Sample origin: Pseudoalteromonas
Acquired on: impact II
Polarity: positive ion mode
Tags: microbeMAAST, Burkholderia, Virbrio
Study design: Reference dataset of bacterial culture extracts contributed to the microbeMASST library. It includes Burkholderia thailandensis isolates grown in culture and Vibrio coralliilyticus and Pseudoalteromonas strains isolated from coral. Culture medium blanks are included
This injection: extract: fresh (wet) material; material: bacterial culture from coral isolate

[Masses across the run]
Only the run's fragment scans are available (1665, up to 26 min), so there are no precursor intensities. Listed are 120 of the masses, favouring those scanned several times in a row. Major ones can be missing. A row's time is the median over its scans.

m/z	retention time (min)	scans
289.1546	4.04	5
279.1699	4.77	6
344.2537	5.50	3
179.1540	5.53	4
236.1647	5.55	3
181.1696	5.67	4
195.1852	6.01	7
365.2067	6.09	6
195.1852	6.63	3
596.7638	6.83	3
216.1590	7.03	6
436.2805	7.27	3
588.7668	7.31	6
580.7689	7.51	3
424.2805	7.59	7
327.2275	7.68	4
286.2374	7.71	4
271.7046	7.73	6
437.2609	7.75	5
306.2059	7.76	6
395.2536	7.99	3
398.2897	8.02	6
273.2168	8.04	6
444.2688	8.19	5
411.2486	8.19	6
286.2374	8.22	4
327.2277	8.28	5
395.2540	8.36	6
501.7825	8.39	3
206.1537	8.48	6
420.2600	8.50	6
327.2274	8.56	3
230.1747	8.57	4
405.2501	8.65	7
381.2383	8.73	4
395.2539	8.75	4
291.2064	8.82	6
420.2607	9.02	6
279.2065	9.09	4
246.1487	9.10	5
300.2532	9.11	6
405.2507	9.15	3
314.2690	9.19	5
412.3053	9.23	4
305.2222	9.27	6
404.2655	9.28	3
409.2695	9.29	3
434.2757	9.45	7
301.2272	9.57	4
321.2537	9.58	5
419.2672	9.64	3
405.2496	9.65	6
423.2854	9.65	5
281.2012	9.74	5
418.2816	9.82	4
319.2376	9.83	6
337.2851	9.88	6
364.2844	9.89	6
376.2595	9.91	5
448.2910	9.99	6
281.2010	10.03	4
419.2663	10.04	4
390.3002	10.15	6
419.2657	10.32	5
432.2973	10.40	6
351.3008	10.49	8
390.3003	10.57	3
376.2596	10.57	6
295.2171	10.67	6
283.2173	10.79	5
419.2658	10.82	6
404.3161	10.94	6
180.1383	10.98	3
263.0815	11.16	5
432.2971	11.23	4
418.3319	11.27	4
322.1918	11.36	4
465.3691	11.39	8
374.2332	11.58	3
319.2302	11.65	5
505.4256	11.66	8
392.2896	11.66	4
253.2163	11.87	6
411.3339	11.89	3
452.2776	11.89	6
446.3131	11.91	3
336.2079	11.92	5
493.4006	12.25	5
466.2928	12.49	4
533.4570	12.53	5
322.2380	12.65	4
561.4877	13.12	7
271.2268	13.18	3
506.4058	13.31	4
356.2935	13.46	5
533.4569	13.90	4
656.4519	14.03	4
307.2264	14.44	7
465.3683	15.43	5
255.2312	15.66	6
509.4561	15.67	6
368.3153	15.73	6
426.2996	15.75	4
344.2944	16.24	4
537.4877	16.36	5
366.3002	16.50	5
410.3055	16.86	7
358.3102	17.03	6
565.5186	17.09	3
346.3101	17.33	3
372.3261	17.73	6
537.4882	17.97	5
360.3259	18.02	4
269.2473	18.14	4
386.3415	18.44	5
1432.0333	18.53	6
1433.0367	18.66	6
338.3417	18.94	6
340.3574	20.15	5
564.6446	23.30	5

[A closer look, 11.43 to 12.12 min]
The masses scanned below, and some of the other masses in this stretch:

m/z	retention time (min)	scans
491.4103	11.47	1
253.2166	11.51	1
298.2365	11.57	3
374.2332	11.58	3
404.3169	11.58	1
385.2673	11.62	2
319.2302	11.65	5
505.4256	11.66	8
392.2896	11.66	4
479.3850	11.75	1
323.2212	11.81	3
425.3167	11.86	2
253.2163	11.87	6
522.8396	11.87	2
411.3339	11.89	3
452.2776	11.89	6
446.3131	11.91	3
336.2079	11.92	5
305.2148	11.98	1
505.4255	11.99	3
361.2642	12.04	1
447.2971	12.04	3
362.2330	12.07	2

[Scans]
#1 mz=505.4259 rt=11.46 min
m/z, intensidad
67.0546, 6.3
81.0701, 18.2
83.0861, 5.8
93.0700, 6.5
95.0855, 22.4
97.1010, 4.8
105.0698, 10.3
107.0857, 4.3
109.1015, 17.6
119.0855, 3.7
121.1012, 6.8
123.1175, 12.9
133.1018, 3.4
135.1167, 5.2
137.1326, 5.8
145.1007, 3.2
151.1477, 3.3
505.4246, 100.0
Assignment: The ion is C32H57O4+. Confidence 0.99.
Peaks: 67.0546 C5H7+ | 81.0701 C6H9+ | 83.0861 C6H11+ | 93.0700 C7H9+ | 95.0855 C7H11+ | 97.1010 C7H13+ | 105.0698 C8H9+ | 107.0857 C8H11+ | 109.1015 C8H13+ | 119.0855 C9H11+ | 121.1012 C9H13+ | 123.1175 C9H15+ | 133.1018 C10H13+ | 135.1167 C10H15+ | 137.1326 C10H17+ | 145.1007 C11H13+ | 151.1477 C11H19+ | 505.4246 C32H57O4+ precursor

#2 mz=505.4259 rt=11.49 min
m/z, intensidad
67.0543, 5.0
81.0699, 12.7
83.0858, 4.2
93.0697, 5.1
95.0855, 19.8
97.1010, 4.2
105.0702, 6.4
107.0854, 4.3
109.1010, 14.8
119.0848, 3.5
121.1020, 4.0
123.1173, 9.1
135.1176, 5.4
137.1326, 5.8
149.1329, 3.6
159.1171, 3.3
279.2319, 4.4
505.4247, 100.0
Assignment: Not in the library, but it fragments like Protopanaxatriol (CC(C)=CCCC(C)(O)C1CCC2(C)C1C(O)CC1C3(C)CCC(O)C(C)(C)C3C(O)CC12C) offset by +28.0313 = +C2H4. Likely C32H56O4, observed as [M+H]+. The formula is firmer than the structure.
Peaks: 67.0543 C5H7+ | 81.0699 C6H9+ | 83.0858 C6H11+ | 93.0697 C7H9+ | 95.0855 C7H11+ | 97.1010 C7H13+ | 105.0702 C8H9+ | 107.0854 C8H11+ | 109.1010 C8H13+ | 119.0848 C9H11+ | 121.1020 C9H13+ | 123.1173 C9H15+ | 135.1176 C10H15+ | 137.1326 C10H17+ | 149.1329 C11H17+ | 159.1171 C12H15+ | 505.4247 C32H57O4+ precursor

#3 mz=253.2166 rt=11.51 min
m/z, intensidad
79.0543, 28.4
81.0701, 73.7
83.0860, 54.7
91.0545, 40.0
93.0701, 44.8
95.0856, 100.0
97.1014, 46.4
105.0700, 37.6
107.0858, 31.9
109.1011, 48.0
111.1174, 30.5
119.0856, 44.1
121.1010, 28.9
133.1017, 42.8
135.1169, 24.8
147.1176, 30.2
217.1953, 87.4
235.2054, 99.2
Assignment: The ion is C16H29O2+. Confidence 1.00.
Peaks: 79.0543 C6H7+ | 81.0701 C6H9+ | 83.0860 C6H11+ | 91.0545 C7H7+ | 93.0701 C7H9+ | 95.0856 C7H11+ | 97.1014 C7H13+ | 105.0700 C8H9+ | 107.0858 C8H11+ | 109.1011 C8H13+ | 111.1174 C8H15+ | 119.0856 C9H11+ | 121.1010 C9H13+ | 133.1017 C10H13+ | 135.1169 C10H15+ | 217.1953 C16H25+ (loss of 2 H2O) | 235.2054 C16H27O+ (loss of H2O)

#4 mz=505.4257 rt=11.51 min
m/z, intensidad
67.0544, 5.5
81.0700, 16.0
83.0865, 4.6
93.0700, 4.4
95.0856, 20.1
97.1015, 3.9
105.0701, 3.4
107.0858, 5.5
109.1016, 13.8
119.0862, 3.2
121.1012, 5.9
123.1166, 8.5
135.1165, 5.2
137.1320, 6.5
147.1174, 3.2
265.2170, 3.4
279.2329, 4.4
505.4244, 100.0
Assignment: The ion is C32H57O4+. Confidence 0.99.
Peaks: 67.0544 C5H7+ | 81.0700 C6H9+ | 93.0700 C7H9+ | 95.0856 C7H11+ | 97.1015 C7H13+ | 105.0701 C8H9+ | 107.0858 C8H11+ | 109.1016 C8H13+ | 119.0862 C9H11+ | 121.1012 C9H13+ | 123.1166 C9H15+ | 135.1165 C10H15+ | 137.1320 C10H17+ | 147.1174 C11H15+ | 265.2170 C17H29O2+ | 505.4244 C32H57O4+ precursor

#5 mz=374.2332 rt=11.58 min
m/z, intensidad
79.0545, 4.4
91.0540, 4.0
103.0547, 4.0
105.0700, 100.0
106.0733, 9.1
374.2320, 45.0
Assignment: C22H32NO4+ fits the precursor's mass; [M+NH4]+ of C22H28O4. Structure not assigned.
Peaks: 79.0545 C6H7+ | 91.0540 C7H7+ | 103.0547 C8H7+ | 105.0700 C8H9+ | 374.2320 C22H32NO4+ precursor

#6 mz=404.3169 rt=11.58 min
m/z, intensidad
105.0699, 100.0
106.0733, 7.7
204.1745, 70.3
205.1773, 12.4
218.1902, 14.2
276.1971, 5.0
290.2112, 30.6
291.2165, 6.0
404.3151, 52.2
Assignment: Candidate ion formulas, none certain: C25H42NO3+ 0.19. By mass alone: 105.0699 C8H9+.

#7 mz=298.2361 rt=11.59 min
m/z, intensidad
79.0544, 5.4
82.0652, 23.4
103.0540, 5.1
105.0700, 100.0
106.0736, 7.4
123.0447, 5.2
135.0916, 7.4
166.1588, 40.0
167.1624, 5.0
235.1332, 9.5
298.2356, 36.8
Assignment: Candidate ion formulas, none certain: C17H32NO3+ 0.19. By mass alone: 166.1588 C11H20N+, 82.0652 C5H8N+, 79.0544 C6H7+.

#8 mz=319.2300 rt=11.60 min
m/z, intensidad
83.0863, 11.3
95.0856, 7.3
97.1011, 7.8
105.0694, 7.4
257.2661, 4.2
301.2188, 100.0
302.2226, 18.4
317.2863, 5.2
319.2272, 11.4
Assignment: C17H35O3S+; most likely C17H34O3S as [M+H]+. No structure assigned. Confidence 0.82.
Peaks: 83.0863 C6H11+ | 95.0856 C7H11+ | 97.1011 C7H13+ | 105.0694 C8H9+ | 301.2188 C17H33O2S+ (loss of H2O) | 319.2272 C17H35O3S+ precursor

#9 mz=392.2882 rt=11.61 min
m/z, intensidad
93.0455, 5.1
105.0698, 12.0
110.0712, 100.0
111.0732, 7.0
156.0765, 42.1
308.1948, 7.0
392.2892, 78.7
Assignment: C22H38N3O3+; most likely C22H37N3O3 as [M+H]+. No structure assigned. Confidence 0.98.
Peaks: 93.0455 C5H5N2+ | 105.0698 C8H9+ | 110.0712 C5H8N3+ | 156.0765 C6H10N3O2+ | 392.2892 C22H38N3O3+ precursor

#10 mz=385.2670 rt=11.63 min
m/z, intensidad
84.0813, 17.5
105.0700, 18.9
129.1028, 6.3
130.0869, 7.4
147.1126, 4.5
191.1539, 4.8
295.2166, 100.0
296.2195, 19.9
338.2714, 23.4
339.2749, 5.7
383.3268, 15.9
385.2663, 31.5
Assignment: Candidate ion formulas, none certain: C24H37N2S+ 0.67. If right, neutral C24H36N2S, [M+H]+. If C24H37N2S+: assigned product ions: 295.2166 C20H27N2+, 191.1539 C12H19N2+, 105.0700 C8H9+, 84.0813 C5H10N+.

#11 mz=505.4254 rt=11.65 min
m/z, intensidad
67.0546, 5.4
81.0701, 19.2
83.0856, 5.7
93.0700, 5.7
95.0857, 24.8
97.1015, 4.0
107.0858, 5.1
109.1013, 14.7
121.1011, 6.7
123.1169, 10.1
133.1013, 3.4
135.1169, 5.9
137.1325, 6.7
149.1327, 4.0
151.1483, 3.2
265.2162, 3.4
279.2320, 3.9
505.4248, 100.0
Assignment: The ion is C32H57O4+. Confidence 0.99.
Peaks: 67.0546 C5H7+ | 81.0701 C6H9+ | 83.0856 C6H11+ | 93.0700 C7H9+ | 95.0857 C7H11+ | 97.1015 C7H13+ | 107.0858 C8H11+ | 109.1013 C8H13+ | 121.1011 C9H13+ | 123.1169 C9H15+ | 133.1013 C10H13+ | 135.1169 C10H15+ | 137.1325 C10H17+ | 149.1327 C11H17+ | 151.1483 C11H19+ | 265.2162 C17H29O2+ | 279.2320 C18H31O2+ | 505.4248 C32H57O4+ precursor

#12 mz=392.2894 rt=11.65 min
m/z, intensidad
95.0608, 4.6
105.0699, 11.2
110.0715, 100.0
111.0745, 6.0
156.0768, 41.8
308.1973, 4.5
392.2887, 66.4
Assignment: C22H38N3O3+; most likely C22H37N3O3 as [M+H]+. No structure assigned. Confidence 0.99.
Peaks: 95.0608 C5H7N2+ | 105.0699 C8H9+ | 110.0715 C5H8N3+ | 156.0768 C6H10N3O2+ | 308.1973 C16H26N3O3+ (loss of C6H12) | 392.2887 C22H38N3O3+ precursor

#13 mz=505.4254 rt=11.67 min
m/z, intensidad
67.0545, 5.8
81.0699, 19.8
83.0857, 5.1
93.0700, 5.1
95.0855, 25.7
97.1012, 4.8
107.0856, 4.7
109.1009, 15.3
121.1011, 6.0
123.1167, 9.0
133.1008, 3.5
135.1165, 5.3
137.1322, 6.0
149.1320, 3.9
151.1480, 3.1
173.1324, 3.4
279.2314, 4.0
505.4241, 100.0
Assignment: The ion is C32H57O4+. Confidence 0.99.
Peaks: 67.0545 C5H7+ | 81.0699 C6H9+ | 83.0857 C6H11+ | 93.0700 C7H9+ | 95.0855 C7H11+ | 97.1012 C7H13+ | 107.0856 C8H11+ | 109.1009 C8H13+ | 121.1011 C9H13+ | 123.1167 C9H15+ | 133.1008 C10H13+ | 135.1165 C10H15+ | 137.1322 C10H17+ | 149.1320 C11H17+ | 151.1480 C11H19+ | 173.1324 C13H17+ | 279.2314 C18H31O2+ | 505.4241 C32H57O4+ precursor

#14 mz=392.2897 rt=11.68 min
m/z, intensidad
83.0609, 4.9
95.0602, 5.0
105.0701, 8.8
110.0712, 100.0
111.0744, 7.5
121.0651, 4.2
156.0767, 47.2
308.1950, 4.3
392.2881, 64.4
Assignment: C22H38N3O3+; most likely C22H37N3O3 as [M+H]+. No structure assigned. Confidence 0.99.
Peaks: 83.0609 C4H7N2+ | 95.0602 C5H7N2+ | 105.0701 C8H9+ | 110.0712 C5H8N3+ | 121.0651 C8H9O+ | 156.0767 C6H10N3O2+ | 392.2881 C22H38N3O3+ precursor

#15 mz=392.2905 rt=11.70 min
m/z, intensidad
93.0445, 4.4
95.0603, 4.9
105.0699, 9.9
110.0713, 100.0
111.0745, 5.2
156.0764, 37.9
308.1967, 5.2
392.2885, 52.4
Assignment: C22H38N3O3+; most likely C22H37N3O3 as [M+H]+. No structure assigned. Confidence 0.99.
Peaks: 93.0445 C5H5N2+ | 95.0603 C5H7N2+ | 105.0699 C8H9+ | 110.0713 C5H8N3+ | 156.0764 C6H10N3O2+ | 308.1967 C16H26N3O3+ (loss of C6H12) | 392.2885 C22H38N3O3+ precursor

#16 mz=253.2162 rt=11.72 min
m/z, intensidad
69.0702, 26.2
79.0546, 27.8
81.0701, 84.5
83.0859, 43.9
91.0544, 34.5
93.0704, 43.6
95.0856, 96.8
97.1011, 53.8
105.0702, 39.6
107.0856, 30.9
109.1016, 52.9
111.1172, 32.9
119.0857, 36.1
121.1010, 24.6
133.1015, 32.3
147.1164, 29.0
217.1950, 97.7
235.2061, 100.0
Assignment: The ion is C16H29O2+. Confidence 1.00.
Peaks: 69.0702 C5H9+ | 79.0546 C6H7+ | 81.0701 C6H9+ | 83.0859 C6H11+ | 91.0544 C7H7+ | 93.0704 C7H9+ | 95.0856 C7H11+ | 97.1011 C7H13+ | 105.0702 C8H9+ | 107.0856 C8H11+ | 109.1016 C8H13+ | 111.1172 C8H15+ | 119.0857 C9H11+ | 121.1010 C9H13+ | 133.1015 C10H13+ | 217.1950 C16H25+ (loss of 2 H2O) | 235.2061 C16H27O+ (loss of H2O)

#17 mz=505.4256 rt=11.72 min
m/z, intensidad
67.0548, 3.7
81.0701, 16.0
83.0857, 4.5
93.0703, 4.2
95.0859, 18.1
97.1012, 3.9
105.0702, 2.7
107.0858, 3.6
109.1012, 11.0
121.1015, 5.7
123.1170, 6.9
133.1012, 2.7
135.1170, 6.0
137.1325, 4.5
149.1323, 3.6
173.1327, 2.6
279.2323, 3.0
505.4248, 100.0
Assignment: The ion is C32H57O4+. Confidence 0.99.
Peaks: 67.0548 C5H7+ | 81.0701 C6H9+ | 83.0857 C6H11+ | 93.0703 C7H9+ | 95.0859 C7H11+ | 97.1012 C7H13+ | 105.0702 C8H9+ | 107.0858 C8H11+ | 109.1012 C8H13+ | 121.1015 C9H13+ | 123.1170 C9H15+ | 133.1012 C10H13+ | 135.1170 C10H15+ | 137.1325 C10H17+ | 149.1323 C11H17+ | 173.1327 C13H17+ | 279.2323 C18H31O2+ | 505.4248 C32H57O4+ precursor

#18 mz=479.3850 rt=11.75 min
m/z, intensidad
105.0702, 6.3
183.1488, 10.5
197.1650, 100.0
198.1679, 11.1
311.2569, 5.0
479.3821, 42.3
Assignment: Best ion formula, uncertain: C28H51N2O4+. A better scan would help confirm this. Confidence 0.74.
Peaks: 105.0702 C8H9+ | 183.1488 C10H19N2O+ | 197.1650 C11H21N2O+ | 311.2569 C19H35O3+ | 479.3821 C28H51N2O4+ precursor

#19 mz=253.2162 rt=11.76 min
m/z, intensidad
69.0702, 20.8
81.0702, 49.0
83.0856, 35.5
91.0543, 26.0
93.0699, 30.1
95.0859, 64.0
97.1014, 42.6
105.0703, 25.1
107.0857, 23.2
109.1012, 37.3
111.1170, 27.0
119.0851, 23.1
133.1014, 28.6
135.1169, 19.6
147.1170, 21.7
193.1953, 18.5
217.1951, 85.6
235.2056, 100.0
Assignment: The ion is C16H29O2+. Confidence 1.00.
Peaks: 69.0702 C5H9+ | 81.0702 C6H9+ | 83.0856 C6H11+ | 91.0543 C7H7+ | 93.0699 C7H9+ | 95.0859 C7H11+ | 97.1014 C7H13+ | 105.0703 C8H9+ | 107.0857 C8H11+ | 109.1012 C8H13+ | 111.1170 C8H15+ | 119.0851 C9H11+ | 133.1014 C10H13+ | 135.1169 C10H15+ | 193.1953 C14H25+ (loss of C2H4O2) | 217.1951 C16H25+ (loss of 2 H2O) | 235.2056 C16H27O+ (loss of H2O)

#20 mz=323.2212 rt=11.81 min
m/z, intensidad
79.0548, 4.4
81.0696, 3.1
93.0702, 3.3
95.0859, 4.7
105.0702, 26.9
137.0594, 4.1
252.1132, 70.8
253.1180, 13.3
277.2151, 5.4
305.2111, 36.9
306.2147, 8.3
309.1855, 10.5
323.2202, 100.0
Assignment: Best ion formula, uncertain: C19H31O4+. The call may need more than this one scan.

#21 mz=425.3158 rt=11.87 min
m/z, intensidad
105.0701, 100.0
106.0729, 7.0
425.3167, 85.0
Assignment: The ion is C27H41N2O2+. Confidence 0.93.
Peaks: 105.0701 C8H9+ | 425.3167 C27H41N2O2+ precursor

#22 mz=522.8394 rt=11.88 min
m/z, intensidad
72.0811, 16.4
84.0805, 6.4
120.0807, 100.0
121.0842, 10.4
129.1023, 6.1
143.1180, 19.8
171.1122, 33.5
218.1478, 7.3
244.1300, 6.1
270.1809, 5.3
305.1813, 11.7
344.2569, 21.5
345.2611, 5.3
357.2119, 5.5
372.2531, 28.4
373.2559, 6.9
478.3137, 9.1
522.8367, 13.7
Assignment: By mass alone: 143.1180 C7H15N2O+, 129.1023 C6H13N2O+, 120.0807 C8H10N+, 84.0805 C5H10N+, 72.0811 C4H10N+.

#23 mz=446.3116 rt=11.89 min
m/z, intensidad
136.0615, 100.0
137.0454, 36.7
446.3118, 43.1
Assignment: Best ion formula, uncertain: C24H40N5O3+. Confidence 0.64.
Peaks: 136.0615 C5H6N5+ | 137.0454 C5H5N4O+ | 446.3118 C24H40N5O3+ precursor
Ranked candidates for C24H39N5O3 [M+H]+: O=C(O)CCCCCCCCCCCCCCCCCC(=O)Nc1ncnc2nc[nH]c12 (in silico), p=0.14 | CCCCCCCCCCCCCC(=O)Nc1ncnc2c1ncn2C1CCC(CO)O1, p=0.05 | not listed, p=0.81

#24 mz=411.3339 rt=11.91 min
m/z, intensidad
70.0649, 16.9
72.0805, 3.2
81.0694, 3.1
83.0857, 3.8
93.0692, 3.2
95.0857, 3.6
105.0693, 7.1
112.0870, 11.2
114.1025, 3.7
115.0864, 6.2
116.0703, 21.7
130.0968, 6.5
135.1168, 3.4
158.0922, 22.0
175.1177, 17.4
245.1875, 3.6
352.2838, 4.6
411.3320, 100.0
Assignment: Tentatively the lipid FA 16:1 amide of arginine (C22H42N4O3, [M+H]+). Confidence 0.64.
Peaks: 70.0649 C4H8N+ | 72.0805 C4H10N+ | 81.0694 C6H9+ | 83.0857 C6H11+ | 93.0692 C7H9+ | 95.0857 C7H11+ | 105.0693 C8H9+ | 112.0870 C5H10N3+ | 114.1025 C5H12N3+ | 115.0864 C5H11N2O+ | 116.0703 C5H10NO2+ | 130.0968 C5H12N3O+ | 135.1168 C10H15+ | 158.0922 C6H12N3O2+ | 352.2838 C21H38NO3+ (loss of CH5N3) | 411.3320 C22H43N4O3+ precursor

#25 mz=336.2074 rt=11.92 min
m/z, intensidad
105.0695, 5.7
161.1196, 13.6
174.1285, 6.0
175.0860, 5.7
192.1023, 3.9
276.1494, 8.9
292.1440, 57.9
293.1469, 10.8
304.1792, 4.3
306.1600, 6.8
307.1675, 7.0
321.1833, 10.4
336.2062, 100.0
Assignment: Tentatively CCc1[nH]c(C=C2N=C(c3ccc[nH]3)C=C2OC)c2c1CCCC2C or a related isomer (C21H25N3O, [M+H]+). Confidence 0.51.
Peaks: 105.0695 C8H9+ | 161.1196 C11H15N+• | 174.1285 C12H16N+ | 175.0860 C10H11N2O+ | 276.1494 C18H18N3+ (loss of C3H8O) | 292.1440 C18H18N3O+ (loss of C3H8) | 306.1600 C19H20N3O+ (loss of C2H6) | 307.1675 C19H21N3O+• | 321.1833 C20H23N3O+• | 336.2062 C21H26N3O+ precursor
Ranked candidates for C21H25N3O [M+H]+: CCc1[nH]c(C=C2N=C(c3ccc[nH]3)C=C2OC)c2c1CCCC2C, p=0.17 | CCC1CCCc2c(C)[nH]c(C=c3[nH]c(=C4C=CC=N4)cc3OC)c21 (in silico), p=0.12 | not listed, p=0.71

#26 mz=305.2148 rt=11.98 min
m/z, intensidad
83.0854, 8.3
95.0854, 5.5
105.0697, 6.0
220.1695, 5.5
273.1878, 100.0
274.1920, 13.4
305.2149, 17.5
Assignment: Precursor loses CH4O to 273.1878. By mass alone: 105.0697 C8H9+, 95.0854 C7H11+, 83.0854 C6H11+.

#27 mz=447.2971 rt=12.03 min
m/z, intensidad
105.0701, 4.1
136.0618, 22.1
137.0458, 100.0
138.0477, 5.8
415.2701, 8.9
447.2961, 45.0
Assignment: Best ion formula, uncertain: C27H40N2NaO2+. This ion alone may not settle the call.

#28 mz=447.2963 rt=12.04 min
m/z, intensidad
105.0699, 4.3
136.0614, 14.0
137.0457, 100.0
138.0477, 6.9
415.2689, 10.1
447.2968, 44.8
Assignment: Candidate ion formulas, none certain: C24H39N4O4+ 0.27. Precursor loses CH4O to 415.2689. By mass alone: 137.0457 C5H5N4O+, 136.0614 C5H6N5+.

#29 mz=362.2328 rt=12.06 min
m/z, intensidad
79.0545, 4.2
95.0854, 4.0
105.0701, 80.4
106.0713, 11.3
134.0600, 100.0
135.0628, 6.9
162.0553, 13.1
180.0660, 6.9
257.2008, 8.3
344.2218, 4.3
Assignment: Tentatively CCCCCCCCCCCC(=O)NC(=Cc1ccc(O)cc1)C(=O)O or a related isomer (C21H31NO4, [M+H]+). Confidence 0.69.
Peaks: 79.0545 C6H7+ | 95.0854 C7H11+ | 105.0701 C8H9+ | 134.0600 C8H8NO+ | 162.0553 C9H8NO2+ | 180.0660 C9H10NO3+ | 344.2218 C21H30NO3+ (loss of H2O)

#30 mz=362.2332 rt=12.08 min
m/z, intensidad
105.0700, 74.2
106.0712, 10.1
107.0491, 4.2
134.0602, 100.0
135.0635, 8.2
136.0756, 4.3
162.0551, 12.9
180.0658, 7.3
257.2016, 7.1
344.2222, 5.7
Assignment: Tentatively CCCCCCCCCCCC(=O)NC(=Cc1ccc(O)cc1)C(=O)O or a related isomer (C21H31NO4, [M+H]+). Confidence 0.69. Class: Carboxylic acids and derivatives.
Peaks: 105.0700 C8H9+ | 107.0491 C7H7O+ | 134.0602 C8H8NO+ | 136.0756 C8H10NO+ | 162.0551 C9H8NO2+ | 180.0658 C9H10NO3+ | 344.2222 C21H30NO3+ (loss of H2O)

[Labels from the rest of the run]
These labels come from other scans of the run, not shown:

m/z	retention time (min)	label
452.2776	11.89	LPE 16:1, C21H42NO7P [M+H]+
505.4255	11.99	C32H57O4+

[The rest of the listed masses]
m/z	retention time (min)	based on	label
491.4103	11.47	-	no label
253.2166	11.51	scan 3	C16H29O2+
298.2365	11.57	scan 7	no label
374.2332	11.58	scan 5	probably C22H28O4 [M+NH4]+
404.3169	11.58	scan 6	no label
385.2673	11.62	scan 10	no label
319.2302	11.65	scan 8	probably C17H34O3S [M+H]+
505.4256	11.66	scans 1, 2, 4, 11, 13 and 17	probably C32H56O4 [M+H]+
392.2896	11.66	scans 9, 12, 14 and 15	probably C22H37N3O3 [M+H]+
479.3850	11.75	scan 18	tentatively C28H51N2O4+
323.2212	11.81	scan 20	tentatively C19H31O4+
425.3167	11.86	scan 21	C27H41N2O2+
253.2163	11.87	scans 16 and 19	C16H29O2+
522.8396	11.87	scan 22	no label
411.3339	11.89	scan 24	tentatively FA 16:1 amide of arginine, C22H42N4O3 [M+H]+
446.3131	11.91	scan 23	tentatively C24H40N5O3+
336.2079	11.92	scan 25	tentatively CCc1[nH]c(C=C2N=C(c3ccc[nH]3)C=C2OC)c2c1CCCC2C or an isomer, C21H25N3O [M+H]+
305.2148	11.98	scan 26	no label
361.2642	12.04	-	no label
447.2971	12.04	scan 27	tentatively C27H40N2NaO2+
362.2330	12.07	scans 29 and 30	tentatively CCCCCCCCCCCC(=O)NC(=Cc1ccc(O)cc1)C(=O)O or an isomer, C21H31NO4 [M+H]+